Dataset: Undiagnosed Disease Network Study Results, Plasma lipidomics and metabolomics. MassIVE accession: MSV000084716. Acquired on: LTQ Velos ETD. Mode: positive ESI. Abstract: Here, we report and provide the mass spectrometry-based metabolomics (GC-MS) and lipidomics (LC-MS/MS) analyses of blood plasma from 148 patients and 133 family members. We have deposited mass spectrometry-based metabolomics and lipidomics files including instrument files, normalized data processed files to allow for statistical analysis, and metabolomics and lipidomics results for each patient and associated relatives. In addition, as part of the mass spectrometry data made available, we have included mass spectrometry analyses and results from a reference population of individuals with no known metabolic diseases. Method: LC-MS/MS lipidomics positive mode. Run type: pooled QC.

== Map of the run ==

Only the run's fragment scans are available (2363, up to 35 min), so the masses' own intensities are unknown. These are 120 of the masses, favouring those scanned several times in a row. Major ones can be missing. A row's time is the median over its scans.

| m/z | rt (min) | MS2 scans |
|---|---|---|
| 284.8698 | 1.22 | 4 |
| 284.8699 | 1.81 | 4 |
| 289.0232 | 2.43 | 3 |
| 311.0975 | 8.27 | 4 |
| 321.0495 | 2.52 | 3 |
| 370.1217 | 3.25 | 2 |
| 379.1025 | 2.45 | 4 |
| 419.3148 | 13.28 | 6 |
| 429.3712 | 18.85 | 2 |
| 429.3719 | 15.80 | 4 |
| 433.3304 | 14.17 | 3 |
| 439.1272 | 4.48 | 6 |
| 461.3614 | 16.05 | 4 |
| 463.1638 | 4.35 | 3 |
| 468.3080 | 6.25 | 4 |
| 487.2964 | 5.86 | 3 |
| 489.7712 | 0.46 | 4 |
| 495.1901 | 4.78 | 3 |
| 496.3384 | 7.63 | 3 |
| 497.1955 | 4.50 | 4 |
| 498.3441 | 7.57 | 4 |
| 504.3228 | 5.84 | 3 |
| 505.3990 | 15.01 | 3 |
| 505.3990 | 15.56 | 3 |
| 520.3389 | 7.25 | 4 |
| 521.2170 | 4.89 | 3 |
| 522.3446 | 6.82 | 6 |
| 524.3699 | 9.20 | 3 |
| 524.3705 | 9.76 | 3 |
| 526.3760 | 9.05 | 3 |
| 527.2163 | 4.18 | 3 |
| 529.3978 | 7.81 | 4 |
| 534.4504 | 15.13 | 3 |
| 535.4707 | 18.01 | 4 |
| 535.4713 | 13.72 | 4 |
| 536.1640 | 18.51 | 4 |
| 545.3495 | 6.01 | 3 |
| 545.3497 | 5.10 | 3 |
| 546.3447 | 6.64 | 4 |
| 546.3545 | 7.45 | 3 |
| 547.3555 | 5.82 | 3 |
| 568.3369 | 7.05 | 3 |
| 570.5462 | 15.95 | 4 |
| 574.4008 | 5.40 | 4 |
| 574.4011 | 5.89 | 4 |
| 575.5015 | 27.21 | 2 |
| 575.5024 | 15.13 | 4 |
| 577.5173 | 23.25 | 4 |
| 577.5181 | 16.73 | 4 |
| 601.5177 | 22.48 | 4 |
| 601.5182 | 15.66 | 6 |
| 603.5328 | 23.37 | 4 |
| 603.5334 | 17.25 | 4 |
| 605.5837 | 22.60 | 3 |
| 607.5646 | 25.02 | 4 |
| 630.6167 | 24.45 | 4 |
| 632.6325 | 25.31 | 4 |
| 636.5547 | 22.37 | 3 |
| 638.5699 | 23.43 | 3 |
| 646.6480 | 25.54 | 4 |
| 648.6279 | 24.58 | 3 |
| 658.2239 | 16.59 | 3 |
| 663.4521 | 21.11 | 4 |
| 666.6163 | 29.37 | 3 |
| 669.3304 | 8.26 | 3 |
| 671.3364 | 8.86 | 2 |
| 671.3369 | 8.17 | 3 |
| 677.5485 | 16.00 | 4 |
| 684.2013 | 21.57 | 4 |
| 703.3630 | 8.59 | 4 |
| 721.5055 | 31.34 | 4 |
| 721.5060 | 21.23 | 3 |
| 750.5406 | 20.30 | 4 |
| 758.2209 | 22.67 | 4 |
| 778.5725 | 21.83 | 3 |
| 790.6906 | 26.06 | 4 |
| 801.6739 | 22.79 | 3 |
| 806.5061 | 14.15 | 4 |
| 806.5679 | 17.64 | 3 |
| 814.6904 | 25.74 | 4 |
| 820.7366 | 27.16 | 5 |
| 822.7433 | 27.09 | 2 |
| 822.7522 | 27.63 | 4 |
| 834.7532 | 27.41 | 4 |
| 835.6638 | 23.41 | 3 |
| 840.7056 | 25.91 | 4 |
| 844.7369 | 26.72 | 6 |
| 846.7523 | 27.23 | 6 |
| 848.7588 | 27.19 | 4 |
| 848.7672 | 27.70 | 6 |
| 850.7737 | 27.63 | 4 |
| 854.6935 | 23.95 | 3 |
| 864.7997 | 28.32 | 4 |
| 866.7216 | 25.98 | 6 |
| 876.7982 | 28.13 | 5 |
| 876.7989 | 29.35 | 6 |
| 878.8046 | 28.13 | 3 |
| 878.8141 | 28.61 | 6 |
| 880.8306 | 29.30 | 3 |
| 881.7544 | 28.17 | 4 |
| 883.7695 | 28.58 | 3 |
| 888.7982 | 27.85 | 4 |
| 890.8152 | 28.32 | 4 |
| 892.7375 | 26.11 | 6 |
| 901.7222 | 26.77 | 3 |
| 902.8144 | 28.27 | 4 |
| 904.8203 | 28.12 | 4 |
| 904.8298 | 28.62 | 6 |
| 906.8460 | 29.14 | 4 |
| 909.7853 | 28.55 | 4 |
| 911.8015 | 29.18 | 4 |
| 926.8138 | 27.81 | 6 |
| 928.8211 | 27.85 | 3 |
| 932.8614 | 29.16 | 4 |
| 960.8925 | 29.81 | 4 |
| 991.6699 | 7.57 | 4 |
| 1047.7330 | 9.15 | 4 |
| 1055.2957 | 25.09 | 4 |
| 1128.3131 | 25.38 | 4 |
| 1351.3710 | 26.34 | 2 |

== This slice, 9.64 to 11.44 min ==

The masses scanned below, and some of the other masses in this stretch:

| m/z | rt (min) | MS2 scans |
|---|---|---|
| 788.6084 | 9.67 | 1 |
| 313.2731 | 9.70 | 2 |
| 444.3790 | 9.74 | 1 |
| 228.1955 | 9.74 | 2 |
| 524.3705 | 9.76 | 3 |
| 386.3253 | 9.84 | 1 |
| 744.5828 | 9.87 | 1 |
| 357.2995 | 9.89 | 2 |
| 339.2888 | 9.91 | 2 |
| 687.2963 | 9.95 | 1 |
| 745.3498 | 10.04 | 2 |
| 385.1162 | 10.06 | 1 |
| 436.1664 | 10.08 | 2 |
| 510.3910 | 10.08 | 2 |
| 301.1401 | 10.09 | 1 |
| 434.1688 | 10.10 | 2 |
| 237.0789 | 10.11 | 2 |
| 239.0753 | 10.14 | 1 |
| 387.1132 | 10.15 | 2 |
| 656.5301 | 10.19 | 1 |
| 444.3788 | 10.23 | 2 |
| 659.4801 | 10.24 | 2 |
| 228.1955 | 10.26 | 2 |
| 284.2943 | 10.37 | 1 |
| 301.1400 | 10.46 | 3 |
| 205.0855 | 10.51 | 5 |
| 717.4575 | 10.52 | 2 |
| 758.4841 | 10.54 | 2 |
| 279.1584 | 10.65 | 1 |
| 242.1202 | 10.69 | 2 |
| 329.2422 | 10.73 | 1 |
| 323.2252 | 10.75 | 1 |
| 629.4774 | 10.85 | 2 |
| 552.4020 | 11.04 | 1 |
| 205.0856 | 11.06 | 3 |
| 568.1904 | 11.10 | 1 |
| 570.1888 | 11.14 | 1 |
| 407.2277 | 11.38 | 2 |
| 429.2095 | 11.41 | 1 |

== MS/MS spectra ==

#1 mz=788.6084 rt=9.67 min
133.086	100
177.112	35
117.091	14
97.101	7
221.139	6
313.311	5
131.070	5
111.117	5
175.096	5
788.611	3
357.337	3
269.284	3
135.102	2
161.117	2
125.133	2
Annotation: [M+NH4]+ of C40H82O13; a weak lead is CCCCCCCCCCCCCCCCOCCOCCOCCOCCOCCOCCOCCOCCOCCOCCOCCOCCO or something close to it. Estimated probability 0.58. Likely class: Organooxygen compounds.

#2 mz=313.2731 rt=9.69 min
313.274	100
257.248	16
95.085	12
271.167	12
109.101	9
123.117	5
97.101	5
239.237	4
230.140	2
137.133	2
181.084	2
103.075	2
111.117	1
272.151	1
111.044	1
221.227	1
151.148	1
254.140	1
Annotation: Probably MG 16:0, C19H38O4, as [M+H-H2O]+. Estimated probability 0.71.

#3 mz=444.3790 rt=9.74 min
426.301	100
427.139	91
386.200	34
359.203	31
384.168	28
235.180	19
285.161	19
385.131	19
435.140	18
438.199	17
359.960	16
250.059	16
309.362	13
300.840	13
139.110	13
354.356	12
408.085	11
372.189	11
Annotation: Likely siloxane background ion. This scan alone may not settle the call. Estimated probability 0.93.

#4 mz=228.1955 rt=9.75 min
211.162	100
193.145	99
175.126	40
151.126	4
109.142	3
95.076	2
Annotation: Ion formula probably C13H26NO2+. This scan alone may not settle the call. Much of the strong signal is not assigned to this ion.

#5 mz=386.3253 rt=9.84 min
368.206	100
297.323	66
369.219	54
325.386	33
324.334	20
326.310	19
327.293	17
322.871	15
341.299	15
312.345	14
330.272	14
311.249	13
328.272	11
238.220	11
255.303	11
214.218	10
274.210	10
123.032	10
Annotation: Ion formula probably C22H44NO4+.

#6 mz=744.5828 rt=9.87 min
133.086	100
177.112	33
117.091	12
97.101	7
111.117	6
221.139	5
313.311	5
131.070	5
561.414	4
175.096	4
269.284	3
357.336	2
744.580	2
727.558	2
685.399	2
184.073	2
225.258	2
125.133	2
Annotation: [M+NH4]+ of C38H78O12; a weak lead is CCCCCCCCCCCCCCCCOCCOCCOCCOCCOCCOCCOCCOCCOCCOCCOCCO or something close to it. Estimated probability 0.62. Likely class: Organooxygen compounds.

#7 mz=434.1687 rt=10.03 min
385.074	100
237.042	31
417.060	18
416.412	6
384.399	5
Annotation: Ion formula probably C22H26F2N3O2S+. This scan alone may not settle the call. Much of the strong signal is not assigned to this ion.

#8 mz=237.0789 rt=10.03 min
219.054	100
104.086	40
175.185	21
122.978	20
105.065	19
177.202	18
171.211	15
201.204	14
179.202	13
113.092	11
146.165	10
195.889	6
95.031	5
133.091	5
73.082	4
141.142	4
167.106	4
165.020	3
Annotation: Unassigned.

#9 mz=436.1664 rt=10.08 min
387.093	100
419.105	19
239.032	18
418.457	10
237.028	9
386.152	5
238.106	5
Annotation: Ion formula probably C24H23FN3O4+. This scan alone may not settle the call. Much of the strong signal is not assigned to this ion.

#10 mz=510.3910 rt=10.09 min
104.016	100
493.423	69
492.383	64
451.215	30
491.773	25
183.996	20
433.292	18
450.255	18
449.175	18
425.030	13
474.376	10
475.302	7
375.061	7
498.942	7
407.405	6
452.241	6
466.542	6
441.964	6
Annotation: Ion formula probably C26H57NO6P+. Much of the strong signal is not assigned to this ion.

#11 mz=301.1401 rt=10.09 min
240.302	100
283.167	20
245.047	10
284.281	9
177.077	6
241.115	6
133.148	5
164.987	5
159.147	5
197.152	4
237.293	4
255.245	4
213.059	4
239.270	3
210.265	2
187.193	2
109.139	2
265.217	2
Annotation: Ion formula probably C16H22NaO4+. This scan alone may not settle the call.

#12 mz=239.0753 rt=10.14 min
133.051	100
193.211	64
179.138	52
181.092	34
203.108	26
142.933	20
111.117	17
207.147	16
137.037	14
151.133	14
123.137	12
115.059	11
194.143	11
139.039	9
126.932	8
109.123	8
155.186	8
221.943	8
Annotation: Small ions: 139.039 C7H7O3+.

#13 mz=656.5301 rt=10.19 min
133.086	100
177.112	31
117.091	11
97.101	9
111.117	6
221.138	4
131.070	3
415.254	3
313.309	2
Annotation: [M+NH4]+ of C34H70O10; a weak lead is CCCCCCCCCCCCCCCCOCCOCCOCCOCCOCCOCCOCCOCCOCCO or something close to it. Estimated probability 0.63. Likely class: Organooxygen compounds.

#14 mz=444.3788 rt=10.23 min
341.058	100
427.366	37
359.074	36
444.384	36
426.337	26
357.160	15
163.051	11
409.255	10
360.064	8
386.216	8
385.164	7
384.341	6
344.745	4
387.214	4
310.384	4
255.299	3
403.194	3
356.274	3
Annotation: Likely siloxane background ion. This scan alone may not settle the call. Estimated probability 0.93.

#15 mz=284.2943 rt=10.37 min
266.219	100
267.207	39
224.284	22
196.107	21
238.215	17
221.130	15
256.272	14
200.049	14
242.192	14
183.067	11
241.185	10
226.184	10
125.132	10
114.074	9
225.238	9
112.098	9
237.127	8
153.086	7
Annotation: Ion formula probably C18H38NO+.

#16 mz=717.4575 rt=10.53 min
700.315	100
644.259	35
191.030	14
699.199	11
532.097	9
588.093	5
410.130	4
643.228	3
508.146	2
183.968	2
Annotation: Ion formula probably C42H61N4O6+. This scan alone may not settle the call. Much of the strong signal is not assigned to this ion.

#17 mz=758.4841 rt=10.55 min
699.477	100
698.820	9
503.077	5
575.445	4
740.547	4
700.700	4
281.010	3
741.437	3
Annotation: Ion formula probably C44H64N5O6+. Another ion of the same compound would help confirm this.

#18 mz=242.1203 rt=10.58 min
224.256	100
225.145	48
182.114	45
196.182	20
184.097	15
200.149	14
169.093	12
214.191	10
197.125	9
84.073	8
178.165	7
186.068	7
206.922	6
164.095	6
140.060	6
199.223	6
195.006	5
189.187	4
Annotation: Ion formula probably C12H20NO2S+. This scan alone may not settle the call. Much of the strong signal is not assigned to this ion.

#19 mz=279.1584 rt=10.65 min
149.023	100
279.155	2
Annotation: [M+H]+ of C16H22O4; a weak lead is Dibutyl phthalate, CCCCOC(=O)c1ccccc1C(=O)OCCCC or something close to it. Estimated probability 0.52. Likely class: Benzene and substituted derivatives.

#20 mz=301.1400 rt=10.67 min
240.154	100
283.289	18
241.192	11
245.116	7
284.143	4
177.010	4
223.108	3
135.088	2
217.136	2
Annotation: Ion formula probably C16H22NaO4+. This scan alone may not settle the call.

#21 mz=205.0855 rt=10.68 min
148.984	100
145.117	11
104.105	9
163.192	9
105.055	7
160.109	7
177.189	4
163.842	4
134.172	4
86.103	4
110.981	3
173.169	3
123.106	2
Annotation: Ion formula probably C12H13O3+. This scan alone may not settle the call. Much of the strong signal is not assigned to this ion.

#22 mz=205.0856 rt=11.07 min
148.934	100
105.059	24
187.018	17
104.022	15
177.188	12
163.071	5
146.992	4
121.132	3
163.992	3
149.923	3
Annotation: Ion formula probably C12H13O3+. This scan alone may not settle the call. Much of the strong signal is not assigned to this ion.

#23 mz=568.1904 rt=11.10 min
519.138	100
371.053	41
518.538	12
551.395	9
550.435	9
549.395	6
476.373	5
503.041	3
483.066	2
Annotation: Likely siloxane background ion. This scan alone may not settle the call. Estimated probability 0.93.

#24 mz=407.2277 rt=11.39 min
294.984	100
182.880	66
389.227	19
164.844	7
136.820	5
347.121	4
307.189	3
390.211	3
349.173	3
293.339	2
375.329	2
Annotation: Ion formula probably C20H39O4S2+. This scan alone may not settle the call. Much of the strong signal is not assigned to this ion.

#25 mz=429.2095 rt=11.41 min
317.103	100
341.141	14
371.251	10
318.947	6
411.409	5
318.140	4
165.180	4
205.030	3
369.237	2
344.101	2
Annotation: Ion formula probably C20H38NaO4S2+. Another ion of the same compound would help confirm this. Much of the strong signal is not assigned to this ion.

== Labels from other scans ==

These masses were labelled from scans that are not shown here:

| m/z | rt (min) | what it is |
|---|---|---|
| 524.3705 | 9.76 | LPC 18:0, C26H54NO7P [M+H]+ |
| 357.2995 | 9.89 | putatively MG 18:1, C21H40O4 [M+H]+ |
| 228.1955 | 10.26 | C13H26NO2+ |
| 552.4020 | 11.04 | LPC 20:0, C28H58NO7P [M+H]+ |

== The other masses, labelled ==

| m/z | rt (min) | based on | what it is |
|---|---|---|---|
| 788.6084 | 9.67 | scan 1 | tentatively CCCCCCCCCCCCCCCCOCCOCCOCCOCCOCCOCCOCCOCCOCCOCCOCCOCCO or an isomer, C40H82O13 [M+NH4]+, usually a lab contaminant |
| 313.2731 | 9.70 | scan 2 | likely MG 16:0, C19H38O4 [M+H-H2O]+ |
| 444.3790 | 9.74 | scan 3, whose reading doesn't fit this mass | unknown |
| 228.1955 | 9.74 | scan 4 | tentatively C13H26NO2+ (the spectrum may be mixed) |
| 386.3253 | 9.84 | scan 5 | tentatively C22H44NO4+ |
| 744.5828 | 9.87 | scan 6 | tentatively CCCCCCCCCCCCCCCCOCCOCCOCCOCCOCCOCCOCCOCCOCCOCCOCCO or an isomer, C38H78O12 [M+NH4]+, usually a lab contaminant |
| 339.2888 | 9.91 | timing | probably [M+H-H2O]+ of the molecule that gives 357.2995 (putatively MG 18:1) |
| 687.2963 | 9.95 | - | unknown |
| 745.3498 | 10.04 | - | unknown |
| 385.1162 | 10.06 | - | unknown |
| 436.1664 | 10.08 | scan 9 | tentatively C24H23FN3O4+ (the spectrum may be mixed) |
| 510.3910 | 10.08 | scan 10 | tentatively C26H57NO6P+ (the spectrum may be mixed) |
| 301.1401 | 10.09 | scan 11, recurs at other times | tentatively C16H22NaO4+ (perhaps background, or a peak's tail) |
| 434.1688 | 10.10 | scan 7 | tentatively C22H26F2N3O2S+ (the spectrum may be mixed) |
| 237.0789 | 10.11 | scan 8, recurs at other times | unknown (perhaps background, or a peak's tail) |
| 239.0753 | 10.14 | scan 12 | unknown |
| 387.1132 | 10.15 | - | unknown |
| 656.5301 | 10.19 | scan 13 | tentatively CCCCCCCCCCCCCCCCOCCOCCOCCOCCOCCOCCOCCOCCOCCO or an isomer, C34H70O10 [M+NH4]+, usually a lab contaminant |
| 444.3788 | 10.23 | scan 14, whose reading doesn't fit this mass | unknown |
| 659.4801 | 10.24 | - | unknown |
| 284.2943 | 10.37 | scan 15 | tentatively C18H38NO+ |
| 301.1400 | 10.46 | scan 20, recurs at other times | tentatively C16H22NaO4+ (perhaps background, or a peak's tail) |
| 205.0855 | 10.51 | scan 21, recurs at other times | tentatively C12H13O3+ (the spectrum may be mixed) (perhaps background, or a peak's tail) |
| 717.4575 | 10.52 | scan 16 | tentatively C42H61N4O6+ (the spectrum may be mixed) |
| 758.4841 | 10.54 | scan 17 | tentatively C44H64N5O6+ |
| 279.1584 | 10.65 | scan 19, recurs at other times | tentatively Dibutyl phthalate or an isomer, C16H22O4 [M+H]+, usually a lab contaminant (perhaps background, or a peak's tail) |
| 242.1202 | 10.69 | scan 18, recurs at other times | tentatively C12H20NO2S+ (the spectrum may be mixed) (perhaps background, or a peak's tail) |
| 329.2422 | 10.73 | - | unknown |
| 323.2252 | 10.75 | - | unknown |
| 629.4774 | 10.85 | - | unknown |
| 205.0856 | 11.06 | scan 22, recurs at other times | tentatively C12H13O3+ (the spectrum may be mixed) (perhaps background, or a peak's tail) |
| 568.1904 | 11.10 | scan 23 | probably a siloxane background ion |
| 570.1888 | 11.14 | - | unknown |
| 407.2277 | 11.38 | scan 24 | tentatively C20H39O4S2+ (the spectrum may be mixed) |
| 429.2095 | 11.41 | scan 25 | tentatively C20H38NaO4S2+ (the spectrum may be mixed) |

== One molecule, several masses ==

- At 9.89 min, 2 masses probably come from one molecule, putatively MG 18:1 (C21H40O4): 357.2995 [M+H]+ and 339.2888 [M+H-H2O]+.